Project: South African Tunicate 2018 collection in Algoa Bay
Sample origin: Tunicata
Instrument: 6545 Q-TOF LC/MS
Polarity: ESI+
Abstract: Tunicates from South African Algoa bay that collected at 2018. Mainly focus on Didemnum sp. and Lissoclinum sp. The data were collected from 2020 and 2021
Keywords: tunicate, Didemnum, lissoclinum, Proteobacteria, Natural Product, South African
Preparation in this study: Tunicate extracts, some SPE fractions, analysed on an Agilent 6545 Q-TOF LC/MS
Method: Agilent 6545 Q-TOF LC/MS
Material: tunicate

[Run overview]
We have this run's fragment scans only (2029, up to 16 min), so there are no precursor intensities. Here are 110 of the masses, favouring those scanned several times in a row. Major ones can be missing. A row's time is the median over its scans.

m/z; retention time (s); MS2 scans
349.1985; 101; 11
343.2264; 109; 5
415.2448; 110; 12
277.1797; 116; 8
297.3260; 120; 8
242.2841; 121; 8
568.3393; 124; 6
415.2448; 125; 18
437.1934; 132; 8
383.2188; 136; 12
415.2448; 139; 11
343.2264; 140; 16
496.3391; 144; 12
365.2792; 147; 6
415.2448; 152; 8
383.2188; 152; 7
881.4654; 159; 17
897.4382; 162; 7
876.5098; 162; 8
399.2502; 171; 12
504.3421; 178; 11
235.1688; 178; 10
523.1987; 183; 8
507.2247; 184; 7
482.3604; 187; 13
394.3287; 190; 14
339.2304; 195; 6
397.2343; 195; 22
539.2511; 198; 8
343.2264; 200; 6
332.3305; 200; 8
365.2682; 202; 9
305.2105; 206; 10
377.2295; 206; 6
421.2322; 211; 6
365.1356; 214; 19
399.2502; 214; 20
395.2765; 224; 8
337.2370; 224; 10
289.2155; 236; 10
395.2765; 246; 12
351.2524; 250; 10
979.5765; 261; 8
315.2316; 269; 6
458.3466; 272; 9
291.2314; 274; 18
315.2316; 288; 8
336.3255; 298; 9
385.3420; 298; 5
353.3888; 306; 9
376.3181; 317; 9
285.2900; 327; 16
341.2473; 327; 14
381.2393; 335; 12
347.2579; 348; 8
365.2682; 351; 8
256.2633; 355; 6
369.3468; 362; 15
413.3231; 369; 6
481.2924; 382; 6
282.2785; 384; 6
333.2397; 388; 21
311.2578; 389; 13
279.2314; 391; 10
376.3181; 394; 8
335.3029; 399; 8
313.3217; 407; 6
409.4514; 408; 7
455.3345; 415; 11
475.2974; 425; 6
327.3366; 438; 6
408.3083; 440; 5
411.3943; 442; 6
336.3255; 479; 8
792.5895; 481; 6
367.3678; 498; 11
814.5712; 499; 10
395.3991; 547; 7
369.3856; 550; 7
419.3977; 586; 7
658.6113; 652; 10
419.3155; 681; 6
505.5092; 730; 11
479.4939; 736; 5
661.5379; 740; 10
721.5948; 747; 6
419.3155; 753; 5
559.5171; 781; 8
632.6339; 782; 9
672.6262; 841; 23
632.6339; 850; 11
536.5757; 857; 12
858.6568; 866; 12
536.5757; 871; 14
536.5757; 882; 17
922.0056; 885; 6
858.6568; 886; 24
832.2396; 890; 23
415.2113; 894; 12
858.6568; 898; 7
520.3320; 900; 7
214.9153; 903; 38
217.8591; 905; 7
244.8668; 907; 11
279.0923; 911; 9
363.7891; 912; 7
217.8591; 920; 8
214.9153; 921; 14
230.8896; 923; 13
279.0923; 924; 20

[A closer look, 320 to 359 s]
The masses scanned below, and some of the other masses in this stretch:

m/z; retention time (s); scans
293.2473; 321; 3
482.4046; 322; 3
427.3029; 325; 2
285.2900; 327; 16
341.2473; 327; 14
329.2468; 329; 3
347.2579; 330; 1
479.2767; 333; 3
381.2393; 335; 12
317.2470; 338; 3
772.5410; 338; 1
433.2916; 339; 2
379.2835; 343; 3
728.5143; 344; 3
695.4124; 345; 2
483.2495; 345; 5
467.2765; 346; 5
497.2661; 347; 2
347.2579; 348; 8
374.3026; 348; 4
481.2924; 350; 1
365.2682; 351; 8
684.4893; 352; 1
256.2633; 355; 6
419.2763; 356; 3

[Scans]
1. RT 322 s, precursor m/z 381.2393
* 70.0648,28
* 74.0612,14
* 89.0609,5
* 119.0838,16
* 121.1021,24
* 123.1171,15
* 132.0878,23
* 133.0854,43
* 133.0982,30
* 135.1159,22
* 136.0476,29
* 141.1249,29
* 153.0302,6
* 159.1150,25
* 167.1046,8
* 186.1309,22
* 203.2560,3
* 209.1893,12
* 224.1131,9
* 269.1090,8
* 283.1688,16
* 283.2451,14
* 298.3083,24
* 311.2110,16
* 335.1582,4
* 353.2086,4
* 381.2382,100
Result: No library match. Formula: undetermined. Fragments with one fitting formula: 135.1159 C10H15+, 123.1171 C9H15+, 70.0648 C4H8N+. Often a marker: 70.0648 (proline immonium); isomers are possible.

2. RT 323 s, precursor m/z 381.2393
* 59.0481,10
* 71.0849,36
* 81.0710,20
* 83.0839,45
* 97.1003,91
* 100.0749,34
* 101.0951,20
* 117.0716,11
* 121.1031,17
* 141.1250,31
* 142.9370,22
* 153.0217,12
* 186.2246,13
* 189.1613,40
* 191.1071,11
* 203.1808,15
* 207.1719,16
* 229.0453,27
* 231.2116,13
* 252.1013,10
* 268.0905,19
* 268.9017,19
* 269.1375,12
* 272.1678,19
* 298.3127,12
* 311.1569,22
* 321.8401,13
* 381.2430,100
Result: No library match. Formula: undetermined. Fragments with one fitting formula: 97.1003 C7H13+, 71.0849 C5H11+, 59.0481 C3H7O+.

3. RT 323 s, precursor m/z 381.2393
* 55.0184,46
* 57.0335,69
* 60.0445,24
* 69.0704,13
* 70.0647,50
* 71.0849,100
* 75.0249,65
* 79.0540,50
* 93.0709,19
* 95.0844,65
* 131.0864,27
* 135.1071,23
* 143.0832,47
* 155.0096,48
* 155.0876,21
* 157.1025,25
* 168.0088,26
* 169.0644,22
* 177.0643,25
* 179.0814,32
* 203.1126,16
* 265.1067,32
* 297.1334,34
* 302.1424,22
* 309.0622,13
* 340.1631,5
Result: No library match. Formula: undetermined. Fragments with one fitting formula: 95.0844 C7H11+, 79.0540 C6H7+, 71.0849 C5H11+, 70.0647 C4H8N+, 69.0704 C5H9+, 60.0445 C2H6NO+, 57.0335 C3H5O+, 55.0184 C3H3O+. Often a marker: 70.0647 (proline immonium); isomers are possible.

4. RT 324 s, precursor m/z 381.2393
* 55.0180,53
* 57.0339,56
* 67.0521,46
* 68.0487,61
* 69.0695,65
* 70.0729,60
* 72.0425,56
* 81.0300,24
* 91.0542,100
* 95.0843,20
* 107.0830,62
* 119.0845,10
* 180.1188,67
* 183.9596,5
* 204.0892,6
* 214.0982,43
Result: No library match. Formula: undetermined. Fragments with one fitting formula: 119.0845 C9H11+, 95.0843 C7H11+, 91.0542 C7H7+, 69.0695 C5H9+, 68.0487 C4H6N+, 57.0339 C3H5O+, 55.0180 C3H3O+. Often a marker: 91.0542 (benzyl or tropylium); isomers are possible.

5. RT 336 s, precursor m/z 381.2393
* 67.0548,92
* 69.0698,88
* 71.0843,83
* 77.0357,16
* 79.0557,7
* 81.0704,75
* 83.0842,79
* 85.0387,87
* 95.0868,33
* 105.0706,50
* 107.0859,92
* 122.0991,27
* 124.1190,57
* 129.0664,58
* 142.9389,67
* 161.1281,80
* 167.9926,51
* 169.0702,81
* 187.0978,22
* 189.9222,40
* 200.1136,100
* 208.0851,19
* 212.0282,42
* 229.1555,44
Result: Tentative composition C18H38O6P+.

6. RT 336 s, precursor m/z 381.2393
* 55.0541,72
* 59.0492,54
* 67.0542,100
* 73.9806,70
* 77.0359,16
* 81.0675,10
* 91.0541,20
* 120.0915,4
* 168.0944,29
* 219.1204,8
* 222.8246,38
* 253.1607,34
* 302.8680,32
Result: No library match. Formula: undetermined. Fragments with one fitting formula: 91.0541 C7H7+, 67.0542 C5H7+, 59.0492 C3H7O+, 55.0541 C4H7+. Often a marker: 91.0541 (benzyl or tropylium); isomers are possible.

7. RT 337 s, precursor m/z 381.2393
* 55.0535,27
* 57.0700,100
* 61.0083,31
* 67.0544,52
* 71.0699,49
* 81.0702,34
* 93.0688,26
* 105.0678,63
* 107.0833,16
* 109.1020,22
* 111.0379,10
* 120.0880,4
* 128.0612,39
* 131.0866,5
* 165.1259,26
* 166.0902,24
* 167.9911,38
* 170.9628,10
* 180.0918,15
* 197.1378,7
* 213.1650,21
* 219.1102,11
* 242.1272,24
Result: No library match. Formula: undetermined. Fragments with one fitting formula: 93.0688 C7H9+, 81.0702 C6H9+, 67.0544 C5H7+, 57.0700 C4H9+, 55.0535 C4H7+.

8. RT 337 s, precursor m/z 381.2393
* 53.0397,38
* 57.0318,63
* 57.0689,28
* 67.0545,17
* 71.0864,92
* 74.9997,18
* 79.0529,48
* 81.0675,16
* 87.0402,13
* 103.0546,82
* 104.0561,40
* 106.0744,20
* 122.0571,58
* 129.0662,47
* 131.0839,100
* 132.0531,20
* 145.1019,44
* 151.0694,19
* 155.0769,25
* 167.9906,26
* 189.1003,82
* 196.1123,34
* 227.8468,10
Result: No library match. Formula: undetermined. Fragments with one fitting formula: 103.0546 C8H7+, 67.0545 C5H7+, 57.0689 C4H9+.

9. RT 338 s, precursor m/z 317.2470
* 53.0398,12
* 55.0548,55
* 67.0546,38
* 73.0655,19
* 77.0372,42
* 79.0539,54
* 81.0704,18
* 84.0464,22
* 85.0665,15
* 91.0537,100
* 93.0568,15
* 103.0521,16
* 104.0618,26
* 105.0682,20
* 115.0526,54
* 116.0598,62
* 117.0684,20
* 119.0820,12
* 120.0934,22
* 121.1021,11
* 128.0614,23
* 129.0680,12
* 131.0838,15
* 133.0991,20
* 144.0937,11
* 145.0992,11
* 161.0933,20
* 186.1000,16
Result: Ion formula C21H33O2+; adduct and structure open.

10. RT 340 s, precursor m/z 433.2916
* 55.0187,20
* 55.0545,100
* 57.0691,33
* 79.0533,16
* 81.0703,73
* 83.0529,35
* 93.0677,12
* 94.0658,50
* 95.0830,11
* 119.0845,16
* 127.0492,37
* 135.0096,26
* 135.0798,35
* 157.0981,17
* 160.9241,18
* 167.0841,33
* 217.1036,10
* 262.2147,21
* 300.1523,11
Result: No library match. Formula: undetermined. Fragments with one fitting formula: 127.0492 C5H7N2O2+, 119.0845 C9H11+, 81.0703 C6H9+, 79.0533 C6H7+, 57.0691 C4H9+, 55.0545 C4H7+.

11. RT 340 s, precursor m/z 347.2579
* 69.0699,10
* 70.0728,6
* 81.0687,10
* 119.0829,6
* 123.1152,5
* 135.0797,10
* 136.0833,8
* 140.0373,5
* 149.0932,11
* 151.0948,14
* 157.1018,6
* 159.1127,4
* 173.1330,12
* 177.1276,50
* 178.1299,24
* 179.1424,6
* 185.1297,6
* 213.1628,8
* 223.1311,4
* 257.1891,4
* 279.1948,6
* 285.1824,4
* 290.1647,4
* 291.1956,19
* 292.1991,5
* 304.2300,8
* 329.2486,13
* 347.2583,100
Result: Ion formula C22H35O3+; adduct and structure open. (p = 0.99).
Peak formulas, by exact mass:
- 69.0699 C5H9+
- 81.0687 C6H9+
- 135.0797 C9H11O+
- 177.1276 C12H17O+
- 179.1424 C12H19O+
- 213.1628 C16H21+
- 223.1311 C13H19O3+
- 257.1891 C18H25O+
- 279.1948 C17H27O3+
- 285.1824 C19H25O2+
- 291.1956 C18H27O3+
- 347.2583 C22H35O3+ precursor
Candidates for C22H36O4 [M+H-H2O]+, with the chance of each:
- Ciprostene (calcium salt), CCCCCC(O)C=CC1C(O)CC2(C)CC(=CCCCC(=O)O)CC12, p=0.19
- something else, p=0.81

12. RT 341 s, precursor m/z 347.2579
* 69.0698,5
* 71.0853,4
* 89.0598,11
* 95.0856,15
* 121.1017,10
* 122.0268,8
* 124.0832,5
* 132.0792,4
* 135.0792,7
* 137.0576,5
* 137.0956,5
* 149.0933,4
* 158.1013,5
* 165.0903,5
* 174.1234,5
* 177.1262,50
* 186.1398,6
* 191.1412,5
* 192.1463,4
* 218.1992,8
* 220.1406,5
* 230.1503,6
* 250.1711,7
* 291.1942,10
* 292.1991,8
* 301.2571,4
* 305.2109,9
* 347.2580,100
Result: Ion formula C22H35O3+; adduct and structure open. (p = 0.90).
Peak formulas, by exact mass:
- 69.0698 C5H9+
- 71.0853 C5H11+
- 95.0856 C7H11+
- 121.1017 C9H13+
- 135.0792 C9H11O+
- 137.0956 C9H13O+
- 165.0903 C10H13O2+
- 177.1262 C12H17O+
- 186.1398 C14H18+•
- 250.1711 C19H22+•
- 291.1942 C18H27O3+
- 305.2109 C19H29O3+
- 347.2580 C22H35O3+ precursor
Candidates for C22H34O3 [M+H]+, with the chance of each:
- Volemolide, COC12CCC3(C)C(CCC3C(C)C=CC(C)C(C)C)C1=CC(=O)O2, p=0.18
- something else, p=0.82

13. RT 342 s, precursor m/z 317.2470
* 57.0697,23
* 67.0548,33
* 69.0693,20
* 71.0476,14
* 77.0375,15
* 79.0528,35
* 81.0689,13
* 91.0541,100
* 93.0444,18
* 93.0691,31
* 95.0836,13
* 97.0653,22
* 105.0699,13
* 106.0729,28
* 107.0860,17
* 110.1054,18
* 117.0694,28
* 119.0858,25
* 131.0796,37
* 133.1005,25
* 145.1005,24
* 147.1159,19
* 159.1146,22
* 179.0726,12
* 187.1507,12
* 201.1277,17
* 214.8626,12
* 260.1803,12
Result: Ion formula C21H33O2+; adduct and structure open. (p = 1.00).
Peak formulas, by exact mass:
- 57.0697 C4H9+
- 67.0548 C5H7+
- 69.0693 C5H9+
- 77.0375 C6H5+
- 81.0689 C6H9+
- 91.0541 C7H7+
- 93.0691 C7H9+
- 97.0653 C6H9O+
- 105.0699 C8H9+
- 107.0860 C8H11+
- 117.0694 C9H9+
- 119.0858 C9H11+
- 133.1005 C10H13+
- 145.1005 C11H13+
- 147.1159 C11H15+
- 201.1277 C14H17O+
Candidates for C21H32O2 [M+H]+, with the chance of each:
- 5beta-pregnan-3,20-dione, CC(=O)C1CCC2C3CCC4CC(=O)CCC4(C)C3CCC12C, p=0.23
- 20-hydroxypregn-4-en-3-one, CC(O)C1CCC2C3CCC4=CC(=O)CCC4(C)C3CCC12C, p=0.12
- Norboletone, CCC1(O)CCC2C3CCC4=CC(=O)CCC4C3CCC21CC, p=0.04
- something else, p=0.61

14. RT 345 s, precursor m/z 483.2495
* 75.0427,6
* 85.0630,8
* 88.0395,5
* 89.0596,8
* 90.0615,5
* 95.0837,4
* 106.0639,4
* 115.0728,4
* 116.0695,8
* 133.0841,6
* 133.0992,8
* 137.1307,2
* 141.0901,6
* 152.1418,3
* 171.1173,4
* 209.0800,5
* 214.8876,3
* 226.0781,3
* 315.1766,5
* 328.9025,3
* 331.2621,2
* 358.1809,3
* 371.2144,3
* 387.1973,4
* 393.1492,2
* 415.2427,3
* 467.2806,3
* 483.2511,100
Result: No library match. Formula: undetermined. Fragments with one fitting formula: 116.0695 C5H10NO2+, 106.0639 C7H8N+, 89.0596 C4H9O2+, 88.0395 C3H6NO2+. Often a marker: 89.0596 (polyethylene glycol unit); isomers are possible.

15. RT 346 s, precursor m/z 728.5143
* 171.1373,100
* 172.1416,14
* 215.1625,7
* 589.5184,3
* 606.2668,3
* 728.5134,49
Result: Likely formula C36H70O13 ([M+NH4]+, ion C36H74NO13+). (p = 0.94).
Peak formulas, by exact mass:
- 171.1373 C10H19O2+
- 215.1625 C12H23O3+
- 728.5134 C36H74NO13+ precursor
Candidates for C36H70O13 [M+NH4]+, with the chance of each:
- CCCCCCCC(=O)OCCOCCOCCOCCOCCOCCOCCOCCOCCOCCOC(=O)CCCCCCC, p=0.45
- CCCCCCCC(=O)OCCOCCOCCOCCOCCOCCOCCOCCOCCOCCOC(=O)C(CC)CCCC, p=0.15
- CCCCC(CC)C(=O)OCCOCCOCCOCCOCCOCCOCCOCCOCCOCCOC(=O)C(CC)CCCC, p=0.04
- something else, p=0.36

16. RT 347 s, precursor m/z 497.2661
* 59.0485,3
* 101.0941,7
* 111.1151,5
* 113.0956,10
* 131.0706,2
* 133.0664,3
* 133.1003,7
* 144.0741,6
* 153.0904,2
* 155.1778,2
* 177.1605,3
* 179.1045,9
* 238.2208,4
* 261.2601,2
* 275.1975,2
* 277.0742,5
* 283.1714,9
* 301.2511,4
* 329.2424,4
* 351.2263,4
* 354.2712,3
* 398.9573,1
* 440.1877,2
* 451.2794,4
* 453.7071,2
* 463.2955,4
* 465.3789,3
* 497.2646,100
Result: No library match. Formula: undetermined. Fragments with one fitting formula: 133.1003 C10H13+, 131.0706 C6H11O3+, 59.0485 C3H7O+.

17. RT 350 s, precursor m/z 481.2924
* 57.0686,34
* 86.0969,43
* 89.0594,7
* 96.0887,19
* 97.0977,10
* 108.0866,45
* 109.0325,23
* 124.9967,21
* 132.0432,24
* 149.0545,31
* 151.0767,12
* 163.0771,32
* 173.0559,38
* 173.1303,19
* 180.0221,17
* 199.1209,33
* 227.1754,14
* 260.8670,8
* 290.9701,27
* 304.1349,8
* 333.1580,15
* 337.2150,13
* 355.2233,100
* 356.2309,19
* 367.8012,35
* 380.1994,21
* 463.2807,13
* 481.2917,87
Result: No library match. Formula: undetermined. Precursor loses H2O to 463.2807. Fragments with one fitting formula: 89.0594 C4H9O2+, 86.0969 C5H12N+. Often a marker: 86.0969 (leucine or isoleucine immonium); isomers are possible.

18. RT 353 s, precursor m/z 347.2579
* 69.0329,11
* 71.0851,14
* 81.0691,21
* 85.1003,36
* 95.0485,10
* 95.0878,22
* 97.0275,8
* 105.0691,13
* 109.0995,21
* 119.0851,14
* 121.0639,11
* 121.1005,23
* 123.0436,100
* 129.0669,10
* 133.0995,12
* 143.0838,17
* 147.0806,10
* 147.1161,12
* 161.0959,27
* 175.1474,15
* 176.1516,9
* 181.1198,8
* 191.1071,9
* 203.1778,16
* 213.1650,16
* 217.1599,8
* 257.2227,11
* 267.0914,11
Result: Ion formula C22H35O3+; adduct and structure open. (p = 0.98).
Peak formulas, by exact mass:
- 69.0329 C4H5O+
- 71.0851 C5H11+
- 81.0691 C6H9+
- 85.1003 C6H13+
- 95.0485 C6H7O+
- 97.0275 C5H5O2+
- 105.0691 C8H9+
- 119.0851 C9H11+
- 121.0639 C8H9O+
- 121.1005 C9H13+
- 123.0436 C7H7O2+
- 147.0806 C10H11O+
- 147.1161 C11H15+
- 161.0959 C11H13O+
- 175.1474 C13H19+
- 203.1778 C15H23+

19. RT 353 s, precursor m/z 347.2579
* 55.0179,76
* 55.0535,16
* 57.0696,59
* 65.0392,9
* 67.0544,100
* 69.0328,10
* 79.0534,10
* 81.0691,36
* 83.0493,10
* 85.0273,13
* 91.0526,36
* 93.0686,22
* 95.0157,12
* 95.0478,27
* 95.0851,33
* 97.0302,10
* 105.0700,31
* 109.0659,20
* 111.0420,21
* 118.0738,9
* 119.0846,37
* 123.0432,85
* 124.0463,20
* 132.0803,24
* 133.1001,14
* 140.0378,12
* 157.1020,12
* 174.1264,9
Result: Ion formula C22H35O3+; adduct and structure open. (p = 0.99).
Peak formulas, by exact mass:
- 55.0179 C3H3O+
- 55.0535 C4H7+
- 57.0696 C4H9+
- 65.0392 C5H5+
- 67.0544 C5H7+
- 69.0328 C4H5O+
- 79.0534 C6H7+
- 81.0691 C6H9+
- 83.0493 C5H7O+
- 85.0273 C4H5O2+
- 93.0686 C7H9+
- 95.0478 C6H7O+
- 95.0851 C7H11+
- 105.0700 C8H9+
- 119.0846 C9H11+
- 123.0432 C7H7O2+
- 133.1001 C10H13+

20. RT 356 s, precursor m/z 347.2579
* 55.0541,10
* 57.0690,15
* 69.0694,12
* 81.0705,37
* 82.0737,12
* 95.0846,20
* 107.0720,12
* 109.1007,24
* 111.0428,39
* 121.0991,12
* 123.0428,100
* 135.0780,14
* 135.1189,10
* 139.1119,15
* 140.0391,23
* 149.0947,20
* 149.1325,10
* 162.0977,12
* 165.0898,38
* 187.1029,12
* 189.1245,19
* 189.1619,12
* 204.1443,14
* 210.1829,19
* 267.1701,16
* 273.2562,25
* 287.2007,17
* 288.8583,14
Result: Ion formula C22H35O3+; adduct and structure open. (p = 0.93).
Peak formulas, by exact mass:
- 55.0541 C4H7+
- 57.0690 C4H9+
- 69.0694 C5H9+
- 81.0705 C6H9+
- 95.0846 C7H11+
- 109.1007 C8H13+
- 111.0428 C6H7O2+
- 123.0428 C7H7O2+
- 139.1119 C9H15O+
- 149.0947 C10H13O+
- 149.1325 C11H17+
- 165.0898 C10H13O2+
- 273.2562 C20H33+
- 287.2007 C19H27O2+

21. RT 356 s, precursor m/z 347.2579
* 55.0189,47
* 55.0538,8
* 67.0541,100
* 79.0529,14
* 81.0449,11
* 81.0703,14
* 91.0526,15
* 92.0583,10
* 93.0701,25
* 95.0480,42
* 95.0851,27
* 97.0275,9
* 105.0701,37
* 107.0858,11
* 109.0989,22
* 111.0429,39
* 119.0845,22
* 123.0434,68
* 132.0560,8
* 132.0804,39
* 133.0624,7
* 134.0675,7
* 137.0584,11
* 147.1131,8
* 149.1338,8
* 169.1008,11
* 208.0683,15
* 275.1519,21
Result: Ion formula C22H35O3+; adduct and structure open. (p = 0.99).
Peak formulas, by exact mass:
- 55.0538 C4H7+
- 67.0541 C5H7+
- 81.0703 C6H9+
- 93.0701 C7H9+
- 95.0480 C6H7O+
- 95.0851 C7H11+
- 97.0275 C5H5O2+
- 105.0701 C8H9+
- 107.0858 C8H11+
- 111.0429 C6H7O2+
- 119.0845 C9H11+
- 123.0434 C7H7O2+
- 137.0584 C8H9O2+
- 169.1008 C13H13+

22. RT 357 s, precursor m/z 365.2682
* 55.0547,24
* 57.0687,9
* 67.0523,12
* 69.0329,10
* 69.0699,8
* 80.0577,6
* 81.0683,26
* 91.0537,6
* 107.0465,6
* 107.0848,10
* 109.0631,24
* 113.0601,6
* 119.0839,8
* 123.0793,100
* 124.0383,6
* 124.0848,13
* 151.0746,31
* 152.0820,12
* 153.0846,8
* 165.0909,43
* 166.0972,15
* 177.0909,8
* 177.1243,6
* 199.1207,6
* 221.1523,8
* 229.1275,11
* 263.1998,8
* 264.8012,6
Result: Ion formula C22H37O4+; adduct and structure open. (p = 0.98).
Peak formulas, by exact mass:
- 55.0547 C4H7+
- 69.0329 C4H5O+
- 69.0699 C5H9+
- 91.0537 C7H7+
- 107.0848 C8H11+
- 113.0601 C6H9O2+
- 123.0793 C8H11O+
- 151.0746 C9H11O2+
- 152.0820 C9H12O2+•
- 165.0909 C10H13O2+
- 166.0972 C10H14O2+•
- 177.0909 C11H13O2+
- 221.1523 C14H21O2+
- 263.1998 C17H27O2+
Candidates, with the chance of each:
- misoprostol, CCCCC(C)(O)CC=CC1C(O)CC(=O)C1CCCCCCC(=O)OC as [M+H-H2O]+, p=0.24
- CCCCCCC#CC1C(O)CC(=O)C1CCCCCCC(=O)OCC as [M+H]+, p=0.07
- C=C(CC(=O)C(C)=CCCCC1(CO)OC1CCC(C)=CCO)C(C)C as [M+H]+ (in silico), p=0.03
- something else, p=0.66

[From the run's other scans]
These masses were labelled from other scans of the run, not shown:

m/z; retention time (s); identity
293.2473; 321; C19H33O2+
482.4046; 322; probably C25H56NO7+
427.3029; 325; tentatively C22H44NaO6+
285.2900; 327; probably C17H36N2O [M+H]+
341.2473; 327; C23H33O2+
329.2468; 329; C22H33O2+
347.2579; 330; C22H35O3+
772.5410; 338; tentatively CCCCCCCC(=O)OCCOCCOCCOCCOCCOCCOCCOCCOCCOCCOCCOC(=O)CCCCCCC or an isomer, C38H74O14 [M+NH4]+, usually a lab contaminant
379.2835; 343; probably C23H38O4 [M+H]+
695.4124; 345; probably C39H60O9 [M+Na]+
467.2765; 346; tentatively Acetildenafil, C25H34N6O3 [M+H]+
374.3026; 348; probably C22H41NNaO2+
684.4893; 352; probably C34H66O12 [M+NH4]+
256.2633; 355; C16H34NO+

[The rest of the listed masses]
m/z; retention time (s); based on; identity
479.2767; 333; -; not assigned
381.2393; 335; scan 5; tentatively C18H38O6P+
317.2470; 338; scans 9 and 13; probably C21H33O2+
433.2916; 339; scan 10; not assigned
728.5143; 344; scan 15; probably C36H70O13 [M+NH4]+
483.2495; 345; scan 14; not assigned
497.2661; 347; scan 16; not assigned
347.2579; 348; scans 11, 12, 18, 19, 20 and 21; C22H35O3+
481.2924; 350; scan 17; not assigned
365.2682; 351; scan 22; C22H37O4+
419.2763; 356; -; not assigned